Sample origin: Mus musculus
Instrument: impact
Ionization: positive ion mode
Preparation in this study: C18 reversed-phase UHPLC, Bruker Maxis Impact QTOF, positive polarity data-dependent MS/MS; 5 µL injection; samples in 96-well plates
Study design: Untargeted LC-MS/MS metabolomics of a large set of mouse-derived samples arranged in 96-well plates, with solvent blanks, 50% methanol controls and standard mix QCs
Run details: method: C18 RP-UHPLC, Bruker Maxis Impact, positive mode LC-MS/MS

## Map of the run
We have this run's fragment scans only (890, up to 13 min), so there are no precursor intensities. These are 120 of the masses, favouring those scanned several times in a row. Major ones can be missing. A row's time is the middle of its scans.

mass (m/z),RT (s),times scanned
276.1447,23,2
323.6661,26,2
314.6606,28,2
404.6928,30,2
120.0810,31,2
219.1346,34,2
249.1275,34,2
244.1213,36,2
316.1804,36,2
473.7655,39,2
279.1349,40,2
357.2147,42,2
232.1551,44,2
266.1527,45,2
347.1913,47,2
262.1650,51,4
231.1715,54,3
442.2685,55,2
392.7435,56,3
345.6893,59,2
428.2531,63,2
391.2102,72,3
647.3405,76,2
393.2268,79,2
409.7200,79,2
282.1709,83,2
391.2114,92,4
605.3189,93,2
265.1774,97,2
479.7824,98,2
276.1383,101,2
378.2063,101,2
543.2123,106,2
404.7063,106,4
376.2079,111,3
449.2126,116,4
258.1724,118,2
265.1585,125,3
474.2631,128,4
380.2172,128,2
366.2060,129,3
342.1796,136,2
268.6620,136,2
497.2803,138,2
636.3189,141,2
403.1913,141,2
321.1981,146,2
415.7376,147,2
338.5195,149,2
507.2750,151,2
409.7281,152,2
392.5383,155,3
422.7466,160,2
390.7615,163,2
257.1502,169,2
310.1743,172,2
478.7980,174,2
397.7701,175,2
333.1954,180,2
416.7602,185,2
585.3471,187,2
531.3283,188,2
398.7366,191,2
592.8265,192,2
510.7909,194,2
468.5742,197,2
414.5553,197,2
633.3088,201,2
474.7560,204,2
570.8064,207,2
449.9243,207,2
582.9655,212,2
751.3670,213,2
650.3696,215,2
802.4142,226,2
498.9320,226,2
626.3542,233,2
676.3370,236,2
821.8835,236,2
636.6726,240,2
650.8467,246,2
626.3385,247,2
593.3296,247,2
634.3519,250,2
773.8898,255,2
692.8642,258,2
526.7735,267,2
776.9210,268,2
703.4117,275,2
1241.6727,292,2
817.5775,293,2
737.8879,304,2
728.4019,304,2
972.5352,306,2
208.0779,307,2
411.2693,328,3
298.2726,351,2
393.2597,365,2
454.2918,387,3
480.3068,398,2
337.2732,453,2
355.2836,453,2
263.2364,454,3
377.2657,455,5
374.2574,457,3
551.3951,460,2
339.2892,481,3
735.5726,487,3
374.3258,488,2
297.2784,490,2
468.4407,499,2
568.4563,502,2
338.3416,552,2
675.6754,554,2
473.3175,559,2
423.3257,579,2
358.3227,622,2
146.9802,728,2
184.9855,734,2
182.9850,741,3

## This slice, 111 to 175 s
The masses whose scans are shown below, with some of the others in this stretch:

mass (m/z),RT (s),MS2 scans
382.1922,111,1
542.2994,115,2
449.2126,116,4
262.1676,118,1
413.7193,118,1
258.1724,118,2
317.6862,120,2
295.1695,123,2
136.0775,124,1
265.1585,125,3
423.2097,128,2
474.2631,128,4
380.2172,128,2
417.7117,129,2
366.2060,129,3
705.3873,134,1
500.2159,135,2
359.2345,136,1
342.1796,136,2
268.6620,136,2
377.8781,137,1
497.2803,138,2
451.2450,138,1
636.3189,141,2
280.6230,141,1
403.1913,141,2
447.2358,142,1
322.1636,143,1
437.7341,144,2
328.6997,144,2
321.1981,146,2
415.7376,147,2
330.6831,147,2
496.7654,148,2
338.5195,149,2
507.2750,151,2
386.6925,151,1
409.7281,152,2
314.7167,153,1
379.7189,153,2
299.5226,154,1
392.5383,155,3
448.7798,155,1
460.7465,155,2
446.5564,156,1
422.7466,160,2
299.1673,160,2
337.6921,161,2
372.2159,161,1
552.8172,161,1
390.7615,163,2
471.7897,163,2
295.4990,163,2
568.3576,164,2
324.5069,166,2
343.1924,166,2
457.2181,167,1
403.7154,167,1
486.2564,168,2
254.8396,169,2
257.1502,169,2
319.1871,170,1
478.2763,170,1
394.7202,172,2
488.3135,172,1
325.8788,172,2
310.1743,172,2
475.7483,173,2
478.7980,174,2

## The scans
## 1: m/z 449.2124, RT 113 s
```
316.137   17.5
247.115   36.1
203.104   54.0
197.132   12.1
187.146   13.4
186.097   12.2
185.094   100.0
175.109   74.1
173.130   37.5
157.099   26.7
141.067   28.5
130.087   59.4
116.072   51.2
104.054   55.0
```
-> Tentative composition C20H29N6O6+. The call may need more than this one scan. Estimated probability 0.61.
Peak formulas, by exact mass:
m/z 130.087 C6H12NO2+
m/z 173.130 C13H17+
m/z 187.146 C14H19+
m/z 197.132 C15H17+

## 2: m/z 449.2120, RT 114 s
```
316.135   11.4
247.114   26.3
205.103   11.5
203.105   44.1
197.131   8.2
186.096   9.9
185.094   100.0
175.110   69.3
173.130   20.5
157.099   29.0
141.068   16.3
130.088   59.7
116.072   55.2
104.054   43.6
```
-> Fragments with one fitting formula: 130.088 C6H12NO2+, 116.072 C5H10NO2+. No confident formula. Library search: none.

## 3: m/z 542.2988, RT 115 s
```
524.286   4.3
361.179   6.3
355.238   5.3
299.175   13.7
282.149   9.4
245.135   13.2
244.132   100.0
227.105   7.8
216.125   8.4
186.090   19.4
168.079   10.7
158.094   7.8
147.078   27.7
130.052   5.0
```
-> Formula candidates: C33H40N3O4+, score 0.16. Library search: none.

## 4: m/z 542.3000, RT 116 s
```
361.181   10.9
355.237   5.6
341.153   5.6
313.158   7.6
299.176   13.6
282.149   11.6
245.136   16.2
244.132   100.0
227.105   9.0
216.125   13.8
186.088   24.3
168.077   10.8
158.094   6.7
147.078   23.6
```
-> Formula candidates: C33H40N3O4+, score 0.16. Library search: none.

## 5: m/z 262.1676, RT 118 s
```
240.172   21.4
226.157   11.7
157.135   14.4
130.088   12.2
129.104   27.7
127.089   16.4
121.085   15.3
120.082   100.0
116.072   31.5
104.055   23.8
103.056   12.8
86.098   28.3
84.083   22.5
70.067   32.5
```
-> Fragments with one fitting formula: 116.072 C5H10NO2+, 86.098 C5H12N+. Commonly read as 86.098 (leucine or isoleucine immonium), though other structures fit. No confident formula. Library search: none.

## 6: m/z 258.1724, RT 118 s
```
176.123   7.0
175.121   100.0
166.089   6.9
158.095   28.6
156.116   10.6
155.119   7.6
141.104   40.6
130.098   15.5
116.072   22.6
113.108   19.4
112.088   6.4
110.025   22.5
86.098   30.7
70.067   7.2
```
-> Tentative composition C13H24NO4+. The call may need more than this one scan. Estimated probability 0.65.
Peak formulas, by exact mass:
m/z 86.098 C5H12N+
m/z 110.025 C5H4NO2+
m/z 116.072 C5H10NO2+
m/z 158.095 C11H12N+
Ranked candidates for C13H23NO4 [M+H]+:
22% 4-oxo-4-(2,2,6,6-tetramethylpiperidin-4-yl)oxybutanoic acid, CC1(C)CC(OC(=O)CCC(=O)O)CC(C)(C)N1
78% none of these

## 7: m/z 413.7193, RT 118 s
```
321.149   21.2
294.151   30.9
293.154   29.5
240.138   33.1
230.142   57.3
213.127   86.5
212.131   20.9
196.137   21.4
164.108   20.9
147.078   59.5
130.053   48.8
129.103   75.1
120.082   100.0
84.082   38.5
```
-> Fragments with one fitting formula: 129.103 C6H13N2O+, 84.082 C5H10N+. Commonly read as 84.082 (lysine or pipecolate immonium), though other structures fit. No confident formula. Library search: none.

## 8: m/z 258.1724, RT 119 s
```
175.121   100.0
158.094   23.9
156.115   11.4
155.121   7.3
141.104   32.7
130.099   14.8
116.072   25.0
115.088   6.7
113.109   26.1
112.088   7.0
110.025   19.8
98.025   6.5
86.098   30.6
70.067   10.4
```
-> Tentative composition C13H24NO4+. The call may need more than this one scan. Estimated probability 0.65.
Peak formulas, by exact mass:
m/z 110.025 C5H4NO2+
m/z 158.094 C11H12N+
Ranked candidates for C13H23NO4 [M+H]+:
22% 4-oxo-4-(2,2,6,6-tetramethylpiperidin-4-yl)oxybutanoic acid, CC1(C)CC(OC(=O)CCC(=O)O)CC(C)(C)N1
78% none of these

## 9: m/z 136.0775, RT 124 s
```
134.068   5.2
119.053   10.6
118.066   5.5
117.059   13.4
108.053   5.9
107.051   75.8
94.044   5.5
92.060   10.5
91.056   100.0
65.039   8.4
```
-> Precursor loses CH3NO to 91.056. Formula candidates: C5H14NOS+, score 0.69. The first would be C5H13NOS as [M+H]+. Under C5H14NOS+: assigned ions: 119.053 C5H11OS+, 118.066 C5H12NS+, 107.051 C4H11OS+, 91.056 C4H11S+, 65.039 C5H5+. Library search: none.

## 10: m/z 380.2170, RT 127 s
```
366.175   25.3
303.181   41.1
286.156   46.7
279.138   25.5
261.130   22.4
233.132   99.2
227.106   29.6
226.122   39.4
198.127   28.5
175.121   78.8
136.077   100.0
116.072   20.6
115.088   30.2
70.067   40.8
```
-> [M+H]+ of C19H29N3O5; a weak lead is Val-Val-Tyr, CC(C)C(N)C(=O)NC(C(=O)NC(Cc1ccc(O)cc1)C(=O)O)C(C)C or something close to it. This scan alone may not settle the call. Estimated probability 0.62.
Peak formulas, by exact mass:
m/z 116.072 C5H10NO2+
m/z 136.077 C8H10NO+
m/z 175.121 C11H15N2+
m/z 198.127 C14H16N+
m/z 233.132 C18H17+
m/z 286.156 C16H20N3O2+

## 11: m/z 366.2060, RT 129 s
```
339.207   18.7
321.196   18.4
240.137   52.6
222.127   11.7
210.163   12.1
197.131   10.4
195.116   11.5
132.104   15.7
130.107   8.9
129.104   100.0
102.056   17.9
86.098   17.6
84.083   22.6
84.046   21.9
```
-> Fragments with one fitting formula: 102.056 C4H8NO2+, 84.046 C4H6NO+. Commonly read as 84.046 (glutamate or glutamine fragment), though other structures fit. No confident formula. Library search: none.

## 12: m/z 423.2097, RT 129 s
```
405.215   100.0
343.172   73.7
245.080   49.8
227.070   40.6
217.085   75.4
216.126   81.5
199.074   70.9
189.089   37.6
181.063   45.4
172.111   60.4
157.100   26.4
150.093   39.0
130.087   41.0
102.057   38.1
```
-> Fragments with one fitting formula: 130.087 C6H12NO2+. No confident formula. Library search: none.

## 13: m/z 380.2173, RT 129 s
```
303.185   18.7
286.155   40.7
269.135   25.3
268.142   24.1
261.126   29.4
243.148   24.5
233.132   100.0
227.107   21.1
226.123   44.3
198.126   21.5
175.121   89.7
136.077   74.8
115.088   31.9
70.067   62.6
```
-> [M+H]+ of C19H29N3O5; a weak lead is Val-Val-Tyr, CC(C)C(N)C(=O)NC(C(=O)NC(Cc1ccc(O)cc1)C(=O)O)C(C)C or something close to it. Estimated probability 0.61. Class: Polypeptides. This scan alone may not settle the call.
Peak formulas, by exact mass:
m/z 175.121 C11H15N2+
m/z 198.126 C14H16N+
m/z 233.132 C18H17+
m/z 243.148 C15H19N2O+
m/z 268.142 C16H18N3O+
m/z 269.135 C14H21O5+
m/z 286.155 C16H20N3O2+

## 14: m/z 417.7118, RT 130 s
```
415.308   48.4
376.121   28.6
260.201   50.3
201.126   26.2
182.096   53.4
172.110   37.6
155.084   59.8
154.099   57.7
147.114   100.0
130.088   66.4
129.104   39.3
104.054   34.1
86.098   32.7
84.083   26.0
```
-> Fragments with one fitting formula: 129.104 C6H13N2O+, 86.098 C5H12N+. Commonly read as 86.098 (leucine or isoleucine immonium), though other structures fit. No confident formula. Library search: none.

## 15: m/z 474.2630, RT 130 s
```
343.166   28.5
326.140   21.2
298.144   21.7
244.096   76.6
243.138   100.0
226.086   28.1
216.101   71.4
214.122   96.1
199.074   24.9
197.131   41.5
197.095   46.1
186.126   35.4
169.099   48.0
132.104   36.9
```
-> Formula candidates: C30H36NO4+, score 0.38. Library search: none.

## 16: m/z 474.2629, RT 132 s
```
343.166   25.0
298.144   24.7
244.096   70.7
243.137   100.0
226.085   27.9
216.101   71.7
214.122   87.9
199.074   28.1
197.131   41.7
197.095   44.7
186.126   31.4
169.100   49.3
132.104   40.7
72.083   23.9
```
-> Formula candidates: C30H36NO4+, score 0.53. Under C30H36NO4+: fragment formulas: 343.166 C24H23O2+, 298.144 C18H20NO3+, 244.096 C14H14NO3+, 243.137 C16H19O2+, 226.085 C14H12NO2+, 216.101 C13H14NO2+, 214.122 C14H16NO+, 199.074 C13H11O2+, 197.131 C15H17+, 197.095 C14H13O+, 186.126 C13H16N+, 169.100 C13H13+. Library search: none.

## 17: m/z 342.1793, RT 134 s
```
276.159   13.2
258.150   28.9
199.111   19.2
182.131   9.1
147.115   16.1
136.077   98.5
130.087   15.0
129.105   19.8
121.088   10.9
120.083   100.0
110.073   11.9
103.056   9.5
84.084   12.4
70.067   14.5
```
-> Fragments with one fitting formula: 130.087 C6H12NO2+. No confident formula. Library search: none.

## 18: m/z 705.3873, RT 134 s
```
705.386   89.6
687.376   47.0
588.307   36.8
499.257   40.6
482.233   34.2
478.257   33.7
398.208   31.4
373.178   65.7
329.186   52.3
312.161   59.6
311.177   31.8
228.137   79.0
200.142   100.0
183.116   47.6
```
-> Precursor loses H2O to 687.376. Formula candidates: C42H52F3N2O4+, score 0.84; C44H53N2O6+, score 0.14. The first would be C42H51F3N2O4 as [M+H]+. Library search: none.

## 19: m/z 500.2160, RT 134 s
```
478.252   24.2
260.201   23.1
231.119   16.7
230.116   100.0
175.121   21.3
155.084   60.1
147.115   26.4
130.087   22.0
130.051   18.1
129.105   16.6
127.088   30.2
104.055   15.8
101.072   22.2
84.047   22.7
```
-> Fragments with one fitting formula: 127.088 C6H11N2O+, 101.072 C4H9N2O+. No confident formula. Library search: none.

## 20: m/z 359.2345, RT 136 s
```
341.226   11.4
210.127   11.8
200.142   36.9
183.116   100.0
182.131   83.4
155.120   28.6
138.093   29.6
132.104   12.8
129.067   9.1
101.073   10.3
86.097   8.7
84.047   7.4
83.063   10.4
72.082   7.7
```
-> Precursor loses H2O to 341.226. Fragments with one fitting formula: 86.097 C5H12N+, 72.082 C4H10N+. No confident formula. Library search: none.

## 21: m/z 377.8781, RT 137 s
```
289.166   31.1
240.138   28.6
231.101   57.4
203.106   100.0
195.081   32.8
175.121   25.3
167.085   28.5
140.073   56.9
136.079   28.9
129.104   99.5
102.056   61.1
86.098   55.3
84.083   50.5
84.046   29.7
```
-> Fragments with one fitting formula: 102.056 C4H8NO2+. No confident formula. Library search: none.

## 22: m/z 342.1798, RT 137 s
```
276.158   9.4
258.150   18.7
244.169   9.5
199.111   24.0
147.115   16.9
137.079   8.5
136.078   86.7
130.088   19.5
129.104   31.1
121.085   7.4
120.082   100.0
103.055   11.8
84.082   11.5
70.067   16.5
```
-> Fragments with one fitting formula: 129.104 C6H13N2O+, 84.082 C5H10N+. No confident formula. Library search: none.

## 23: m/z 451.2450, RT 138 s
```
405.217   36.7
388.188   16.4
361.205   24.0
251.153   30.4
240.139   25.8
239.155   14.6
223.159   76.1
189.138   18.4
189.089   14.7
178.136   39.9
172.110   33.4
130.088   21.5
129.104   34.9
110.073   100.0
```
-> Likely calcium adduct ion: CaC17H39N4O7+. Estimated probability 0.51.

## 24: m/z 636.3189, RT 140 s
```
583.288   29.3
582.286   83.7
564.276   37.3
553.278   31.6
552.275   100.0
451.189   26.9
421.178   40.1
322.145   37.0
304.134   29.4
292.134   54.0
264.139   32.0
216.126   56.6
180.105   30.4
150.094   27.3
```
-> Precursor loses 3 H2O to 582.286. No confident formula. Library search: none.

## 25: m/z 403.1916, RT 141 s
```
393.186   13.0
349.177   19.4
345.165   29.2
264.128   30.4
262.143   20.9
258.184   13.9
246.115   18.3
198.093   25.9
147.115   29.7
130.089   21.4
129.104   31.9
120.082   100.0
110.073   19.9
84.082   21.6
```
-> Fragments with one fitting formula: 84.082 C5H10N+. Commonly read as 84.082 (lysine or pipecolate immonium), though other structures fit. No confident formula. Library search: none.

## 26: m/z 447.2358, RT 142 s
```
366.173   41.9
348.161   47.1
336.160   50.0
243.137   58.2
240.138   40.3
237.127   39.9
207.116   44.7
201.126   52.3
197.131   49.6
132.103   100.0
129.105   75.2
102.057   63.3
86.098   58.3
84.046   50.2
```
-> Fragments with one fitting formula: 86.098 C5H12N+. Commonly read as 86.098 (leucine or isoleucine immonium), though other structures fit. No confident formula. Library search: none.

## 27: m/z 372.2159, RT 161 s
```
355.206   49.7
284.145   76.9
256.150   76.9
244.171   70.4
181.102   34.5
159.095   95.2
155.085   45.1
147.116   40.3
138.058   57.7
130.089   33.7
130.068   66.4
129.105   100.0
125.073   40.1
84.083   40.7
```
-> Tentative composition C17H30N3O6+. This scan alone may not settle the call. Much of the strong signal is not assigned to this ion.

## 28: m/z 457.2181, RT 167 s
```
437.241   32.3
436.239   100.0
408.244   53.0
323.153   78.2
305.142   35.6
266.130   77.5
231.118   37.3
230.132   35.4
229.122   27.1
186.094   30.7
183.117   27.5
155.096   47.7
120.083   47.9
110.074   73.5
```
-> Tentative composition C21H33N2O9+. The call may need more than this one scan.

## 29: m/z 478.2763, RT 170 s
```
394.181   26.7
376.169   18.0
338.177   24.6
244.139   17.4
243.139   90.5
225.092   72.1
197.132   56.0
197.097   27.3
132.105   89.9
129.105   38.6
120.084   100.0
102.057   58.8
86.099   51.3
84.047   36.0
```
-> Tentative composition C19H40N7O5S+. This ion alone may not settle the call. Estimated probability 0.65.
Peak formulas, by exact mass:
m/z 244.139 C9H18N5O3+
m/z 394.181 C13H28N7O5S+ (loss of C6H12)

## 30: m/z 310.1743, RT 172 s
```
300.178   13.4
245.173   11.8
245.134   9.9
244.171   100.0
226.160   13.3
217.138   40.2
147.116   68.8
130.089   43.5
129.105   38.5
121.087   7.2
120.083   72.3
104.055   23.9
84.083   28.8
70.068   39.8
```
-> Tentative composition C13H25N3NaO4+. This ion alone may not settle the call. Much of the strong signal is not assigned to this ion.

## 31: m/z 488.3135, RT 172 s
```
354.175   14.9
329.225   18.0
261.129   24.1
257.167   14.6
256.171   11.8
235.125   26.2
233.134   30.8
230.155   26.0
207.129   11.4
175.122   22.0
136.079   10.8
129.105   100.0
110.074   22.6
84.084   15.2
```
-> Tentative composition C23H48NNaO6P+. The call may need more than this one scan.

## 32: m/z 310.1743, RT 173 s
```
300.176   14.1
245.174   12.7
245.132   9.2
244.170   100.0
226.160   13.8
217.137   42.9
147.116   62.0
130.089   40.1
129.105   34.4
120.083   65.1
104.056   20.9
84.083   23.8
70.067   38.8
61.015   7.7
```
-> Tentative composition C15H24N3O4+. The call may need more than this one scan. Much of the strong signal is not assigned to this ion.

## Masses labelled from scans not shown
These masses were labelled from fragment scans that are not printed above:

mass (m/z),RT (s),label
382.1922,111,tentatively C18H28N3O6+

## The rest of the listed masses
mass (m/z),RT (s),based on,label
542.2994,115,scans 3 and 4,no label
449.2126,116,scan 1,tentatively C20H29N6O6+
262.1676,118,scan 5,no label
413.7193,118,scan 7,no label
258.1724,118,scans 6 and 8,tentatively C13H24NO4+
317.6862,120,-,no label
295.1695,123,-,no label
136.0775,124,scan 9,no label
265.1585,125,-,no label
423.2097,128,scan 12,no label
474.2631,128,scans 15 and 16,no label
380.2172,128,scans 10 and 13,"tentatively Val-Val-Tyr or an isomer, C19H29N3O5 [M+H]+"
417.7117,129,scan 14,no label
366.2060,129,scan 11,no label
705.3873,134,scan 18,no label
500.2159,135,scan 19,no label
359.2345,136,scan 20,no label
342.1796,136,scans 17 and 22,no label
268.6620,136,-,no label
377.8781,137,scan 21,no label
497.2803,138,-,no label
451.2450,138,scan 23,probably a calcium adduct ion
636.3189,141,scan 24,no label
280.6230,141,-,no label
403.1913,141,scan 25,no label
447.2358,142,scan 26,no label
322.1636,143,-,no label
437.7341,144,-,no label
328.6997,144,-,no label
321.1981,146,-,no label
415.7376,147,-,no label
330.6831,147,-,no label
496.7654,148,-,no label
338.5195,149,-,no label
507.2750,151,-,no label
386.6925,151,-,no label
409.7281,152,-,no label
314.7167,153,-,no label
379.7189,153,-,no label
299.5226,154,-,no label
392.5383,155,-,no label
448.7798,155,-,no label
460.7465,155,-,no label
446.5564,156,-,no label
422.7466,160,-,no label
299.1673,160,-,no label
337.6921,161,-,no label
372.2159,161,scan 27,tentatively C17H30N3O6+ (the spectrum may be mixed)
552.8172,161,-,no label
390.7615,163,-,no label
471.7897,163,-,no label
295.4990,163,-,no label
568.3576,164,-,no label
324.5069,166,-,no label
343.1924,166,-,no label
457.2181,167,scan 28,tentatively C21H33N2O9+
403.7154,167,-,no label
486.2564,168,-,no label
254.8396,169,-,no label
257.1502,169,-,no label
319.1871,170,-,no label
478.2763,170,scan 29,tentatively C19H40N7O5S+
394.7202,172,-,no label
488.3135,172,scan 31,tentatively C23H48NNaO6P+
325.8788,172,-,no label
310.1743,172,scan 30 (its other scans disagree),tentatively C13H25N3NaO4+ (the spectrum may be mixed)
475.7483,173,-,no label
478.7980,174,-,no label